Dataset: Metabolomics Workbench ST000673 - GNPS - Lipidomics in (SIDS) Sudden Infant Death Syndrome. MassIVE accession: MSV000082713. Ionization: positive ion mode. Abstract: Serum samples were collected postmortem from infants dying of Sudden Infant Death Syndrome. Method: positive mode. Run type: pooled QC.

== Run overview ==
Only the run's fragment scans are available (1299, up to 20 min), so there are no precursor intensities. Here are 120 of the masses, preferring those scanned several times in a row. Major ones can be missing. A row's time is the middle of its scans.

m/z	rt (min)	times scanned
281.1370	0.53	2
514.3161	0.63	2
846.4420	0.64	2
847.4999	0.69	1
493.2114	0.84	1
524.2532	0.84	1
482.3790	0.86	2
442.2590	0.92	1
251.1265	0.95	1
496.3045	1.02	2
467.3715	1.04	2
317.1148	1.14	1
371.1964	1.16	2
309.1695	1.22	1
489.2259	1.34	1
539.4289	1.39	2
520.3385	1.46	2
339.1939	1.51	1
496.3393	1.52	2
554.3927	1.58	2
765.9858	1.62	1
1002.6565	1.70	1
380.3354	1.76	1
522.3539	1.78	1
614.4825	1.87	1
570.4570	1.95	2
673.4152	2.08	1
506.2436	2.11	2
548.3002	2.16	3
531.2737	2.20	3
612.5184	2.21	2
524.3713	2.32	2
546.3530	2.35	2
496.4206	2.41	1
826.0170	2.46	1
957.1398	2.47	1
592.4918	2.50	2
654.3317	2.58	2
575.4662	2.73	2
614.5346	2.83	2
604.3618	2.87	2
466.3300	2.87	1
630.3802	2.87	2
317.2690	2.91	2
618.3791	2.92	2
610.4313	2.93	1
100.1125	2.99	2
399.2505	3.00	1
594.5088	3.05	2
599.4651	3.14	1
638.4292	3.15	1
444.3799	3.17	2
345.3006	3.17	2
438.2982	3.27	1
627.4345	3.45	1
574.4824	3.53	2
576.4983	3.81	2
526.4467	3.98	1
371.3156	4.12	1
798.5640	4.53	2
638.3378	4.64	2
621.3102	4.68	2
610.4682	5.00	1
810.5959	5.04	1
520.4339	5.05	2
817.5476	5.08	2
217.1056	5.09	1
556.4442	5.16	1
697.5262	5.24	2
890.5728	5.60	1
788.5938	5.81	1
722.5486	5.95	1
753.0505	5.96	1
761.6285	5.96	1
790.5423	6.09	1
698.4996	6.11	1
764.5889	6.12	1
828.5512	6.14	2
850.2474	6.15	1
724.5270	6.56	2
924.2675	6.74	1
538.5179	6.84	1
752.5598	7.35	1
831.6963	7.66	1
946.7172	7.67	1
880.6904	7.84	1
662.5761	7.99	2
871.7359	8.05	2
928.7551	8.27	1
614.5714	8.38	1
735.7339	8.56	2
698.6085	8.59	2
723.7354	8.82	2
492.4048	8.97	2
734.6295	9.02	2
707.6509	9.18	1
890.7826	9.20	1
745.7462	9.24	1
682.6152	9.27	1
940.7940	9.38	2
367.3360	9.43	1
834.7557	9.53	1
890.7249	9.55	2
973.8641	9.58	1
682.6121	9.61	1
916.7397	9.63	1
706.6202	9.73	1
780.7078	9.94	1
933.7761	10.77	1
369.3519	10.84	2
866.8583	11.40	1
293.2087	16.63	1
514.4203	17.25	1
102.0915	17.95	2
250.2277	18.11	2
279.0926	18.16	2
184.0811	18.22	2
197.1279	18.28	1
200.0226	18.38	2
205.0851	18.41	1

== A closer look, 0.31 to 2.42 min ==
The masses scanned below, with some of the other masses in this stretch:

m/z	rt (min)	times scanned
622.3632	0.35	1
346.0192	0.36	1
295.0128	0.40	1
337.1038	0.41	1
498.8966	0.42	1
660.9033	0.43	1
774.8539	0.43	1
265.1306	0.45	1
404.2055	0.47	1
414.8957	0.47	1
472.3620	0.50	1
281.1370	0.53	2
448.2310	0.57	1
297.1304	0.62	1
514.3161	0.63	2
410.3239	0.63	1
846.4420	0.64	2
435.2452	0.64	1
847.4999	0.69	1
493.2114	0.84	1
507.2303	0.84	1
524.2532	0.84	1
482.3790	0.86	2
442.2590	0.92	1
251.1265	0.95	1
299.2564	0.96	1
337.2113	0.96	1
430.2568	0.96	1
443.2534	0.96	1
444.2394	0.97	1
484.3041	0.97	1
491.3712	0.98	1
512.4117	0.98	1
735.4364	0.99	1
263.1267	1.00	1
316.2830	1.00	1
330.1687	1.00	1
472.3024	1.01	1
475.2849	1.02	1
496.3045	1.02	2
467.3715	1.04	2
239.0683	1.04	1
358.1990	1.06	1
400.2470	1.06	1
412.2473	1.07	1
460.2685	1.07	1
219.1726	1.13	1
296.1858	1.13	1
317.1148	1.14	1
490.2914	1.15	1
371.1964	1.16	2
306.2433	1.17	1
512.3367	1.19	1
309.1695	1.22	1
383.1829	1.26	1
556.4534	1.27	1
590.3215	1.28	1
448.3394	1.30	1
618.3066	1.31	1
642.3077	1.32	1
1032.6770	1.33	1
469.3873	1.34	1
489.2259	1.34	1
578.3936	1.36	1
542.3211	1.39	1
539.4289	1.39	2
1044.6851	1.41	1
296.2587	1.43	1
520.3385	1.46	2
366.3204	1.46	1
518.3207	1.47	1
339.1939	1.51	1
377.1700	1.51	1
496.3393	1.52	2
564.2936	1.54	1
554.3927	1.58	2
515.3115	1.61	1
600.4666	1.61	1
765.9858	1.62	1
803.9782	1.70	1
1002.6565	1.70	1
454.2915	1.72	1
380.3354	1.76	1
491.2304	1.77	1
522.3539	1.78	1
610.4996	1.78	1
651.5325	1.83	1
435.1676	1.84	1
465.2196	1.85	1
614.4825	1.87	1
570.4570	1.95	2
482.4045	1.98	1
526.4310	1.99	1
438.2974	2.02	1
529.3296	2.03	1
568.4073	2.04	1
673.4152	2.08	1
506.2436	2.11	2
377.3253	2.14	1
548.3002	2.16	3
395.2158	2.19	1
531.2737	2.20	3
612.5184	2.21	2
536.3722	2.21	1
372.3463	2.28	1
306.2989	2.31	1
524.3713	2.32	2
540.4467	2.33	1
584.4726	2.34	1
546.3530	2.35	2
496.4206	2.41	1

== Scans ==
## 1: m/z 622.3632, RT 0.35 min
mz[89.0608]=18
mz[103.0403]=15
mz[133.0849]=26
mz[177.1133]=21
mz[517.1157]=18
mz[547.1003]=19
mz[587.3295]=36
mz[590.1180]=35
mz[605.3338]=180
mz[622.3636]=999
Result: Losses from the precursor: H2O + NH3 to 587.3295. By mass alone: 89.0608 C4H9O2+. Ranked ion formulas (unconfirmed): C33H52NO10+, score 0.08.

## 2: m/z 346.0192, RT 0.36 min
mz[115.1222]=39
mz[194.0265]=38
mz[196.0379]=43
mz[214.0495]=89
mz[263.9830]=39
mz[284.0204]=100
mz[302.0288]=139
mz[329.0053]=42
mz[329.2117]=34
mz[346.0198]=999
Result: Likely metal adduct ion. (p = 0.65)

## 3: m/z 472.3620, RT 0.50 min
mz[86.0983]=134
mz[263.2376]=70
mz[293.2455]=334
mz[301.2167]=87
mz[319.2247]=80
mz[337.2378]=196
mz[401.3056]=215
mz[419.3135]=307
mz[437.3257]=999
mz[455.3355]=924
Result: Losses from the precursor: NH3 to 455.3355, H2O + NH3 to 437.3257.

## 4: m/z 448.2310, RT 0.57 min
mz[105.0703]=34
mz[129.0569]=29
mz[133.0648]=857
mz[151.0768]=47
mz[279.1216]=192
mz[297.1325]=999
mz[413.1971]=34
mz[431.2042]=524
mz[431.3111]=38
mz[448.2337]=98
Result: Ion C24H34NO7+, likely [M+NH4]+ of C24H30O7; structure open. (p = 0.97).
Peak formulas, by exact mass:
- 133.0648: C9H9O+
- 151.0768: C9H11O2+
- 279.1216: C15H19O5+
- 297.1325: C15H21O6+
- 431.2042: C24H31O7+ (loss of NH3)
- 448.2337: C24H34NO7+ (precursor)

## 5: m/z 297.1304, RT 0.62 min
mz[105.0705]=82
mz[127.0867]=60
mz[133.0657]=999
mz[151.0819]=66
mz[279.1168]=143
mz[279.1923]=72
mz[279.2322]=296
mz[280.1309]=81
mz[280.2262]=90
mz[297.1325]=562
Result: Best ion formula, uncertain: C13H22NaO6+. The call may need more than this one scan. (p = 0.69).
Peak formulas, by exact mass:
- 105.0705: C8H9+
- 133.0657: C9H9O+
- 297.1325: C13H22NaO6+ (precursor)
Ranked candidates for C13H22O6 [M+Na]+:
- 2,2-bis(acetyloxymethyl)pentyl acetate, CCCC(COC(C)=O)(COC(C)=O)COC(C)=O, p=0.09
- 4,7-diacetyloxyheptyl acetate, CC(=O)OCCCC(CCCOC(C)=O)OC(C)=O, p=0.04
- (3,5-diacetyloxy-2,4-dimethylpentyl) acetate, CC(=O)OCC(C)C(OC(C)=O)C(C)COC(C)=O, p=0.04
- CCCCC(OC(C)=O)C(COC(C)=O)OC(C)=O (in silico), p=0.04
- something else, p=0.79

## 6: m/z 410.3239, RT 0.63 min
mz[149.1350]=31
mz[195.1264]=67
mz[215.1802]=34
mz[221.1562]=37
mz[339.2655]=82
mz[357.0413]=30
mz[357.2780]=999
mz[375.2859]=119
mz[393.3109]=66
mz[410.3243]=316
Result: Best ion formula, uncertain: C24H44NO4+. The call may need more than this one scan. (p = 0.55).
Peak formulas, by exact mass:
- 357.2780: C24H37O2+ (loss of 2 H2O + NH3)
- 410.3243: C24H44NO4+ (precursor)

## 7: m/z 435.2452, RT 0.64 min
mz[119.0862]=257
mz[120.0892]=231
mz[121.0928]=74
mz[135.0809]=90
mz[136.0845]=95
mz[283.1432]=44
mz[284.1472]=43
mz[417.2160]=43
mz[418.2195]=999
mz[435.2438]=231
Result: Losses from the precursor: NH3 to 418.2195. By mass alone: 119.0862 C9H11+. Ranked ion formulas (unconfirmed): C18H35N4O8+, score 0.49; C21H36N2NaO6+, score 0.24.

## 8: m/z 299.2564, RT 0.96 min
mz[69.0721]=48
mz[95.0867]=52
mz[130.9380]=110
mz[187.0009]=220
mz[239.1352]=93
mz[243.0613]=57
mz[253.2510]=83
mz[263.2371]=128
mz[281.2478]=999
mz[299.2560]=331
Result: Best ion formula, uncertain: C18H35O3+. Another ion of the same compound would help confirm this. (p = 0.56).
Peak formulas, by exact mass:
- 95.0867: C7H11+
- 263.2371: C18H31O+ (loss of 2 H2O)
- 281.2478: C18H33O2+ (loss of H2O)
- 299.2560: C18H35O3+ (precursor)

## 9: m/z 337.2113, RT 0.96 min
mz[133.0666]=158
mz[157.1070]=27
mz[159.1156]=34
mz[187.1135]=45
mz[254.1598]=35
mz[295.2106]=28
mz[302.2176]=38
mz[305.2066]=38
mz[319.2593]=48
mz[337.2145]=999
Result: Best ion formula, uncertain: C18H34KO3+. Another ion of the same compound would help confirm this.

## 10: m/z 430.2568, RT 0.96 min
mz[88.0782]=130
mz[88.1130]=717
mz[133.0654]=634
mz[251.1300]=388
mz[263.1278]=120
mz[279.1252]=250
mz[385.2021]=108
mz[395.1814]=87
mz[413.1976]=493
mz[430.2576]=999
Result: By mass alone: 88.1130 C5H14N+.

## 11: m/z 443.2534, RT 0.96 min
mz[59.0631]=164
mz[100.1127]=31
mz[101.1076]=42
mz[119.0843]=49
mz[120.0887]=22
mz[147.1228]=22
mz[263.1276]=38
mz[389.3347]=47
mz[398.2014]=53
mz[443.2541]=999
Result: By mass alone: 101.1076 C5H13N2+, 100.1127 C6H14N+.

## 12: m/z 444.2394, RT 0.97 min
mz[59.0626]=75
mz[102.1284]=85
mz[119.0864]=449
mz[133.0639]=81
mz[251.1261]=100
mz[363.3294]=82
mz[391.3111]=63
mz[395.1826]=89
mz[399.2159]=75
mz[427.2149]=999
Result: Losses from the precursor: NH3 to 427.2149. By mass alone: 119.0864 C9H11+, 102.1284 C6H16N+.

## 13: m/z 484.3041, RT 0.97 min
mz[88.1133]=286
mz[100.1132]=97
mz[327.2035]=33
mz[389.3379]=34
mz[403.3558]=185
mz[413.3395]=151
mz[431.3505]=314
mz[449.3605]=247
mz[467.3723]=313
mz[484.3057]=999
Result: By mass alone: 100.1132 C6H14N+, 88.1133 C5H14N+.

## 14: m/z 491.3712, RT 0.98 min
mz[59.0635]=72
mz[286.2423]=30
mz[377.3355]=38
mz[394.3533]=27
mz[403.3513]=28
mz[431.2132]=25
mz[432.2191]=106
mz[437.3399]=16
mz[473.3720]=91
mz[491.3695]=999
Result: Losses from the precursor: 3 H2O to 437.3399.

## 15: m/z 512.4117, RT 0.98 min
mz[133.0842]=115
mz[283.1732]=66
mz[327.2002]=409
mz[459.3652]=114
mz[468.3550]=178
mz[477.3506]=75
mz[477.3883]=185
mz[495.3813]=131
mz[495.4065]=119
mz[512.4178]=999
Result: Unknown.

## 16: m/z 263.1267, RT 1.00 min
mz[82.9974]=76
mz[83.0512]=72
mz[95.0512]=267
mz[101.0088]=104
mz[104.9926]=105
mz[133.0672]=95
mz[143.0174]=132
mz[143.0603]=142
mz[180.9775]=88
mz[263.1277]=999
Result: Best ion formula, uncertain: C15H19O4+. This scan alone may not settle the call.

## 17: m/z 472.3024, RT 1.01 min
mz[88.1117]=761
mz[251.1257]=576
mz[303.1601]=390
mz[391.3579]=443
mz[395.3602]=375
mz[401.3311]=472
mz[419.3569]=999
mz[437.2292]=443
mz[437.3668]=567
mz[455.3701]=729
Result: By mass alone: 88.1117 C5H14N+.

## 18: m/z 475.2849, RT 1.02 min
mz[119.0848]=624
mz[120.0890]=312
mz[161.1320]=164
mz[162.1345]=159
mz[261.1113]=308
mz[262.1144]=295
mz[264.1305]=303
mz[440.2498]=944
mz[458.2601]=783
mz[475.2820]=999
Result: Losses from the precursor: NH3 to 458.2601, H2O + NH3 to 440.2498.

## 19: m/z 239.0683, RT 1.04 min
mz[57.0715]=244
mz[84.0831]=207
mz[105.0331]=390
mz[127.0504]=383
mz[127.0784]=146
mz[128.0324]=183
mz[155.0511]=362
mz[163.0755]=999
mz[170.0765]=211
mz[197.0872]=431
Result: Unassigned.

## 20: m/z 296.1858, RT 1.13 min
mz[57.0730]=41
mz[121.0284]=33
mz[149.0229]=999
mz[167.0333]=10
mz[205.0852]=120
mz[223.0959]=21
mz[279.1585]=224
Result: Ion formula C16H26NO4+; adduct and structure open. (p = 1.00). Likely class: Benzene and substituted derivatives.
Peak formulas, by exact mass:
- 149.0229: C8H5O3+
- 279.1585: C16H23O4+ (loss of NH3)

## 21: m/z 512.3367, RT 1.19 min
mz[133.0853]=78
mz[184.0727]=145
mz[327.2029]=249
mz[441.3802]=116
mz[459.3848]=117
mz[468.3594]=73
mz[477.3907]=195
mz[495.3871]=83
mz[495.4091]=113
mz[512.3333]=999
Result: Best ion formula, uncertain: C24H51NO8P+.

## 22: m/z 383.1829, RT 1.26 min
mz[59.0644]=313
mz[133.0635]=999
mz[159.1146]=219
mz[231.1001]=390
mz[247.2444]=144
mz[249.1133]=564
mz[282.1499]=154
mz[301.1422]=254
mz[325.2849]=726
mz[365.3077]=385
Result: No confident match or formula.

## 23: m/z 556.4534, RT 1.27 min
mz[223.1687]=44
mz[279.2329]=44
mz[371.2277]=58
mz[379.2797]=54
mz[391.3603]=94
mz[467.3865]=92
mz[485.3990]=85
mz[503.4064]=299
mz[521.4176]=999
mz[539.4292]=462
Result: Losses from the precursor: NH3 to 539.4292, H2O + NH3 to 521.4176.

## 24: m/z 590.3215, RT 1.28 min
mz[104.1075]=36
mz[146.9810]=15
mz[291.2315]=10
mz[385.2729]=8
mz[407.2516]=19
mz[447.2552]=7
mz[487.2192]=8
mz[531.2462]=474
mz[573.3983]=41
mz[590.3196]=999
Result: Probably LPC 22:6, C30H50NO7P, as [M+Na]+. (p = 0.74).
Peak formulas, by exact mass:
- 104.1075: C5H14NO+
- 531.2462: C27H41NaO7P+ (loss of C3H9N)
- 590.3196: C30H50NNaO7P+ (precursor)

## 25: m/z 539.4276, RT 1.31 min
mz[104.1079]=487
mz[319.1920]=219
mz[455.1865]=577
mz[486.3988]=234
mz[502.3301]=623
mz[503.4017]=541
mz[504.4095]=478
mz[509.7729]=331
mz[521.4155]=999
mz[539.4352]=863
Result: Best ion formula, uncertain: C32H59O6+. This scan alone may not settle the call.

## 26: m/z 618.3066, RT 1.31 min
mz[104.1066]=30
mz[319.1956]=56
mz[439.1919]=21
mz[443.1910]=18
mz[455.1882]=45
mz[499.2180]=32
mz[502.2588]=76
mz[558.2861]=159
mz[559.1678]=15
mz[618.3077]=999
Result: Losses from the precursor: C2H4O2 to 558.2861. By mass alone: 104.1066 C5H14NO+. Often a marker: 104.1066 (choline); isomers are possible.

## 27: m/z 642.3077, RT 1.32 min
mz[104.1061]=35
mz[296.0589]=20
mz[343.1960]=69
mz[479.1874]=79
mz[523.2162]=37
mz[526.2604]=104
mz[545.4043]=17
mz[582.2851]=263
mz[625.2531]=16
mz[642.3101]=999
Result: Losses from the precursor: C2H4O2 to 582.2851. By mass alone: 104.1061 C5H14NO+.

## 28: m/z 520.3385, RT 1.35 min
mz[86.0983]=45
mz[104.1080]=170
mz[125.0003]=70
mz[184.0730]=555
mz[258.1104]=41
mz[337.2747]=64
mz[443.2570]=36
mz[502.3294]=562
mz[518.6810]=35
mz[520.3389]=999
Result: Lipid: LPC 18:2 (C26H50NO7P, [M+H]+). Double-bond position and branching are not determined.
Peak formulas, by exact mass:
- 104.1080: C5H14NO+
- 125.0003: C2H6O4P+
- 184.0730: C5H15NO4P+
- 258.1104: C8H21NO6P+
- 337.2747: C21H37O3+
- 443.2570: C23H40O6P+
- 502.3294: C26H49NO6P+ (loss of H2O)
- 520.3389: C26H51NO7P+ (precursor)

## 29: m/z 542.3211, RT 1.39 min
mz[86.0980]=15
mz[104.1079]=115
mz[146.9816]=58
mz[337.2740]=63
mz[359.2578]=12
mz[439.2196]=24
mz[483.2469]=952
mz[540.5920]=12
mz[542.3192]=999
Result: Comes out with scan 28, and the two masses fit one molecule, C26H50NO7P, as [M+H]+ there and [M+Na]+ here. That would make the ion C26H50NNaO7P+.
Peak formulas, by exact mass:
- 104.1079: C5H14NO+
- 146.9816: C2H5NaO4P+
- 483.2469: C23H41NaO7P+ (loss of C3H9N)
- 542.3192: C26H50NNaO7P+ (precursor)

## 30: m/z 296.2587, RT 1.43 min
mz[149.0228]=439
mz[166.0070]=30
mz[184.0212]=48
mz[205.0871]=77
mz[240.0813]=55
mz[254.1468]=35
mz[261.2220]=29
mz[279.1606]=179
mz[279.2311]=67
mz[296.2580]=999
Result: Best ion formula, uncertain: C18H34NO2+. The call may need more than this one scan.

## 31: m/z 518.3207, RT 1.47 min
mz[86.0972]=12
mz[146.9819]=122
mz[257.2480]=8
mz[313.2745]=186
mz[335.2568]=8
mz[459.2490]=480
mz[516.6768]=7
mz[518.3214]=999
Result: A weak lead: LPC 16:0, C24H50NO7P, [M+Na]+. (p = 0.64).
Peak formulas, by exact mass:
- 146.9819: C2H5NaO4P+
- 313.2745: C19H37O3+
- 459.2490: C21H41NaO7P+ (loss of C3H9N)
- 518.3214: C24H50NNaO7P+ (precursor)

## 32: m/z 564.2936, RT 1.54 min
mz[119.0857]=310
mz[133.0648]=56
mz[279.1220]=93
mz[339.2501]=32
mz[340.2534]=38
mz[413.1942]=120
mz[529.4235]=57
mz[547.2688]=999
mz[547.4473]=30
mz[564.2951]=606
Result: Best ion formula, uncertain: C33H42NO7+. (p = 0.57).
Peak formulas, by exact mass:
- 119.0857: C9H11+
- 133.0648: C9H9O+
- 279.1220: C15H19O5+
- 413.1942: C24H29O6+
- 547.2688: C33H39O7+ (loss of NH3)
- 564.2951: C33H42NO7+ (precursor)

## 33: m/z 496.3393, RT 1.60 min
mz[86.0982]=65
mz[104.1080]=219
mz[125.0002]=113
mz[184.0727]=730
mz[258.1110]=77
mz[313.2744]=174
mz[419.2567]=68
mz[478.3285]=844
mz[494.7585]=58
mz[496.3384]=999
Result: Comes out with scan 31, and the two masses fit one molecule, C24H50NO7P, as [M+Na]+ there and [M+H]+ here. Lipid: LPC 16:0 (C24H50NO7P, [M+H]+). Branching and the place of the chain on the backbone are not determined.
Peak formulas, by exact mass:
- 104.1080: C5H14NO+
- 125.0002: C2H6O4P+
- 184.0727: C5H15NO4P+
- 313.2744: C19H37O3+
- 419.2567: C21H40O6P+
- 478.3285: C24H49NO6P+ (loss of H2O)
- 496.3384: C24H51NO7P+ (precursor)

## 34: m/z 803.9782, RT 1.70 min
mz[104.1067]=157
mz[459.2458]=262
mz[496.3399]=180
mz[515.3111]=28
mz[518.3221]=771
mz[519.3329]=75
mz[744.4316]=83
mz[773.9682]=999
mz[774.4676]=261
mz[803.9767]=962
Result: Losses from the precursor: CH2O to 773.9682. By mass alone: 104.1067 C5H14NO+. Often a marker: 104.1067 (choline); isomers are possible.

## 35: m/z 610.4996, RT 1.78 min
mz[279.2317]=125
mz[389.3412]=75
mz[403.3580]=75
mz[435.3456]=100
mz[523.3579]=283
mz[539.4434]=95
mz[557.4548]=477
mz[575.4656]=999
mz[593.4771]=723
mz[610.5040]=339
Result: Ion C36H68NO6+, likely [M+NH4]+ of C36H64O6; structure open. (p = 0.97).
Peak formulas, by exact mass:
- 279.2317: C18H31O2+
- 389.3412: C26H45O2+
- 403.3580: C27H47O2+
- 435.3456: C27H47O4+
- 539.4434: C36H59O3+
- 557.4548: C36H61O4+ (loss of 2 H2O + NH3)
- 575.4656: C36H63O5+ (loss of H2O + NH3)
- 593.4771: C36H65O6+ (loss of NH3)
- 610.5040: C36H68NO6+ (precursor)

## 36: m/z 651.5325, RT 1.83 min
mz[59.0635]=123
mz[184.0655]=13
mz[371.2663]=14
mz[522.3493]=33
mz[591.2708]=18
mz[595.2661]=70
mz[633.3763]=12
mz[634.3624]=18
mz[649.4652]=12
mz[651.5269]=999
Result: Ion formula C38H71N2O6+; adduct and structure open. Another ion of the same compound would help confirm this.

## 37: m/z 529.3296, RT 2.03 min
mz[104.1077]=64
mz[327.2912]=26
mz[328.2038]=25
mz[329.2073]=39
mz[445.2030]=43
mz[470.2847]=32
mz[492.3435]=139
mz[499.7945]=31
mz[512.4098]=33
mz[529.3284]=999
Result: By mass alone: 104.1077 C5H14NO+. Often a marker: 104.1077 (choline); isomers are possible.

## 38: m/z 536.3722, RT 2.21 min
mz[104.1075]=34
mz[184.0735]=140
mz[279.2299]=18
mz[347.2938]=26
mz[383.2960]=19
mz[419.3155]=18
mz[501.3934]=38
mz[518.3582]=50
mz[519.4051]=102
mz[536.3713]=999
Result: Fragments are those of a lysophosphatidylcholine. Mass fits LPC 19:1, C27H54NO7P, as [M+H]+.
Peak formulas, by exact mass:
- 104.1075: C5H14NO+
- 184.0735: C5H15NO4P+
- 383.2960: C26H39O2+
- 419.3155: C26H43O4+
- 518.3582: C27H53NO6P+ (loss of H2O)
- 536.3713: C27H55NO7P+ (precursor)

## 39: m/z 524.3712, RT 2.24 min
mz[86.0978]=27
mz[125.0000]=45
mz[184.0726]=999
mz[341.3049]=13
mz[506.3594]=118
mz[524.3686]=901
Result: Ion formula C26H55NO7P+; adduct and structure open. (p = 1.00). Likely class: Glycerophospholipids.
Peak formulas, by exact mass:
- 125.0000: C2H6O4P+
- 184.0726: C5H15NO4P+
- 506.3594: C26H53NO6P+ (loss of H2O)
- 524.3686: C26H55NO7P+ (precursor)

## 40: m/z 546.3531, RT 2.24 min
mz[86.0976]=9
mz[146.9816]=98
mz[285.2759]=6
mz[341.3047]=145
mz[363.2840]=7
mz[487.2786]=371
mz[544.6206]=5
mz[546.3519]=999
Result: Probably LPC 18:0, C26H54NO7P, as [M+Na]+. (p = 0.74).
Peak formulas, by exact mass:
- 146.9816: C2H5NaO4P+
- 341.3047: C21H41O3+
- 487.2786: C23H45NaO7P+ (loss of C3H9N)
- 546.3519: C26H54NNaO7P+ (precursor)

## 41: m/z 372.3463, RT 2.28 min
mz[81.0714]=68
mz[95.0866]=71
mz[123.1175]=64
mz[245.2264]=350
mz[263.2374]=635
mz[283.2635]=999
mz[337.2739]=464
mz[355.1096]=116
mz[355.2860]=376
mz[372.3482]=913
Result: Best ion formula, uncertain: C22H46NO3+.

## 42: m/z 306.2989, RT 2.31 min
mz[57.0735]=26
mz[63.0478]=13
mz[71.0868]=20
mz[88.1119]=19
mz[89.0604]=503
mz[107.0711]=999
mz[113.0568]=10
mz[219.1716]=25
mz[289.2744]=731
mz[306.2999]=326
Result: Ion C17H40NO3+, likely [M+NH4]+ of C17H36O3; structure open. (p = 0.95). Likely class: Organooxygen compounds.
Peak formulas, by exact mass:
- 107.0711: C4H11O3+
- 289.2744: C17H37O3+ (loss of NH3)
- 306.2999: C17H40NO3+ (precursor)
Ranked candidates for C17H36O3 [M+NH4]+:
- 2-(2-tridecoxyethoxy)ethanol, CCCCCCCCCCCCCOCCOCCO, p=0.44
- 2-[2-(11-methyldodecoxy)ethoxy]ethanol, CC(C)CCCCCCCCCCOCCOCCO, p=0.03
- something else, p=0.53

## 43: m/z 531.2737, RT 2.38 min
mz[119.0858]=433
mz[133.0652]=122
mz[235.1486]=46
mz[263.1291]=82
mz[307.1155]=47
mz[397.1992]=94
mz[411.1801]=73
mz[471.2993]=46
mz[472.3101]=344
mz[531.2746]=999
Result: Best ion formula, uncertain: C33H39O6+. Another ion of the same compound would help confirm this. (p = 0.86).
Peak formulas, by exact mass:
- 119.0858: C9H11+
- 133.0652: C9H9O+
- 235.1486: C18H19+
- 263.1291: C15H19O4+
- 397.1992: C24H29O5+
- 411.1801: C24H27O6+
- 531.2746: C33H39O6+ (precursor)

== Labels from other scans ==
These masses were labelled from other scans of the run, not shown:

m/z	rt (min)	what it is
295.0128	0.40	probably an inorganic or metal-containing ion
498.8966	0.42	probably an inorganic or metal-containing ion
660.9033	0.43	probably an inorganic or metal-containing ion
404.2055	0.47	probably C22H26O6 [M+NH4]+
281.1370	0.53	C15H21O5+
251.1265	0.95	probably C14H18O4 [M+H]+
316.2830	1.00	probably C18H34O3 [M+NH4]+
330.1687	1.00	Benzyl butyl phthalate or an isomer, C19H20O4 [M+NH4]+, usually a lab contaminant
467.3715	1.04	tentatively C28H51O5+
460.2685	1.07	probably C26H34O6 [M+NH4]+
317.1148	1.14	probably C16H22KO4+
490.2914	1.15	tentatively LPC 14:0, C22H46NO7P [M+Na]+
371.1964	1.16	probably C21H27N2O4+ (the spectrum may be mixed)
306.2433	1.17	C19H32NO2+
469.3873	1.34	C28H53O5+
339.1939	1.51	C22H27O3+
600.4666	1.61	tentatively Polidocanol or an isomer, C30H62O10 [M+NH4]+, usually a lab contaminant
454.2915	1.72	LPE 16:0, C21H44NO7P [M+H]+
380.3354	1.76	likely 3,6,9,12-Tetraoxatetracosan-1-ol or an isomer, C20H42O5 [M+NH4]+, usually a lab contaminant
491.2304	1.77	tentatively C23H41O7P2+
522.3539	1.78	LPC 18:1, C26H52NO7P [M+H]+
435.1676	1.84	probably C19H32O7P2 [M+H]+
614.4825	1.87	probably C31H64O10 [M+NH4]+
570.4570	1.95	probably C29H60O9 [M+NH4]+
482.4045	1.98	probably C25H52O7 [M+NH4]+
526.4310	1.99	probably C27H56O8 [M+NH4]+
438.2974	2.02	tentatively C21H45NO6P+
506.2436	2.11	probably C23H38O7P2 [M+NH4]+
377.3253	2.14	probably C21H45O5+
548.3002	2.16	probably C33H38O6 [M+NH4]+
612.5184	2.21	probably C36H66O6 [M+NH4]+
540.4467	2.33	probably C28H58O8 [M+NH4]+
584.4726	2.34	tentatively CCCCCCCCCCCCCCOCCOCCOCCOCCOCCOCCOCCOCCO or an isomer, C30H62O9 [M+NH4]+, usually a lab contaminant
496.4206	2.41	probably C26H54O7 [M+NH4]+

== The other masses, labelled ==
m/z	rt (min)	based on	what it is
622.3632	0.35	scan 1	unassigned
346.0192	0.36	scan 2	probably a metal adduct ion
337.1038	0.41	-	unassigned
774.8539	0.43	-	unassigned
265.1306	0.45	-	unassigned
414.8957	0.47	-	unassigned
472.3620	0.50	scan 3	unassigned
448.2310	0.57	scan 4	probably C24H30O7 [M+NH4]+
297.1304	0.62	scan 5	tentatively C13H22NaO6+
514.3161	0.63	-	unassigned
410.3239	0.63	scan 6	tentatively C24H44NO4+
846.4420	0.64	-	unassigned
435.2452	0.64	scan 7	unassigned
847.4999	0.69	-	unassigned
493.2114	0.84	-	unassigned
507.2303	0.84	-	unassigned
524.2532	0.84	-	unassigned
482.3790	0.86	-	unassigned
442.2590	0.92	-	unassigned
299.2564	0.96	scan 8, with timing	probably [M+H]+ of the molecule that gives 316.2830 (C18H34O3)
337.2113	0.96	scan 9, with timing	probably [M+K]+ of the molecule that gives 316.2830 (C18H34O3)
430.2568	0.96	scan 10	unassigned
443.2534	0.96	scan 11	unassigned
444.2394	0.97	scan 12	unassigned
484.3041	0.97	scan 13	unassigned
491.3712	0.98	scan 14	unassigned
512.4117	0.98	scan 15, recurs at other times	unassigned (perhaps background, or a peak's tail)
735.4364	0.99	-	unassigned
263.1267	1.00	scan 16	tentatively C15H19O4+
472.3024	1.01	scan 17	unassigned
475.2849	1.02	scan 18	unassigned
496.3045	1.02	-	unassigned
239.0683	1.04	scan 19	unassigned
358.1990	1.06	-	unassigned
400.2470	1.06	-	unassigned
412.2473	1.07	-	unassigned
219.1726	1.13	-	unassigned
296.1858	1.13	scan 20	C16H26NO4+
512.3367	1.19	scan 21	tentatively C24H51NO8P+
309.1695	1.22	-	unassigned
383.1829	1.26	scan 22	unassigned
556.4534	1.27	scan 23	unassigned
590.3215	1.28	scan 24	likely LPC 22:6, C30H50NO7P [M+Na]+
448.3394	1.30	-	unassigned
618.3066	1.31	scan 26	unassigned
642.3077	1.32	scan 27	unassigned
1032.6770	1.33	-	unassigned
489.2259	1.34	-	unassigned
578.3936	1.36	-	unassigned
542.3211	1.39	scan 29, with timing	probably [M+Na]+ of the molecule that gives 520.3385 (LPC 18:2)
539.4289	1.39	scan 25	tentatively C32H59O6+
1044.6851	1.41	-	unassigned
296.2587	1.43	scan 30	tentatively C18H34NO2+
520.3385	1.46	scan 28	LPC 18:2, C26H50NO7P [M+H]+
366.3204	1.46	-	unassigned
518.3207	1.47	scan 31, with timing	probably [M+Na]+ of the molecule that gives 496.3393 (LPC 16:0)
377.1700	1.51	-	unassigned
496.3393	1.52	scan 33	LPC 16:0, C24H50NO7P [M+H]+
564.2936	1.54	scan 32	tentatively C33H42NO7+
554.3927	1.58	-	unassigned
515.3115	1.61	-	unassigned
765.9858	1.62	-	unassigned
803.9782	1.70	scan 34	unassigned
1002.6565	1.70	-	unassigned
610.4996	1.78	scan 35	probably C36H64O6 [M+NH4]+
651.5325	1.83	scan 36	probably C38H71N2O6+
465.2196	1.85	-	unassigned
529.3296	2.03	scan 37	unassigned
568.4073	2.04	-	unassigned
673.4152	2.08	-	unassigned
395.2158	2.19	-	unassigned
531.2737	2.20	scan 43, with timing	probably [M+H]+ of the molecule that gives 548.3002 (C33H38O6)
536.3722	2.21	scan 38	LPC 19:1, C27H54NO7P [M+H]+
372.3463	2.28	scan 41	tentatively C22H46NO3+
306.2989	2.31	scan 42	probably C17H36O3 [M+NH4]+
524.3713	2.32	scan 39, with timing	probably [M+H]+ of the molecule that gives 546.3530 (likely LPC 18:0)
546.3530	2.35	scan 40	likely LPC 18:0, C26H54NO7P [M+Na]+

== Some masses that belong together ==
- At 1.00 min, 3 masses probably come from one molecule, C18H34O3: 316.2830 [M+NH4]+, 299.2564 [M+H]+ and 337.2113 [M+K]+.
- At 1.46 min, 2 masses probably come from one molecule, LPC 18:2 (C26H50NO7P): 520.3385 [M+H]+ and 542.3211 [M+Na]+.
- At 1.52 min, 2 masses probably come from one molecule, LPC 16:0 (C24H50NO7P): 496.3393 [M+H]+ and 518.3207 [M+Na]+.
- At 2.16 min, 2 masses probably come from one molecule, C33H38O6: 548.3002 [M+NH4]+ and 531.2737 [M+H]+.
- At 2.35 min, 2 masses probably come from one molecule, likely LPC 18:0 (C26H54NO7P): 546.3530 [M+Na]+ and 524.3713 [M+H]+.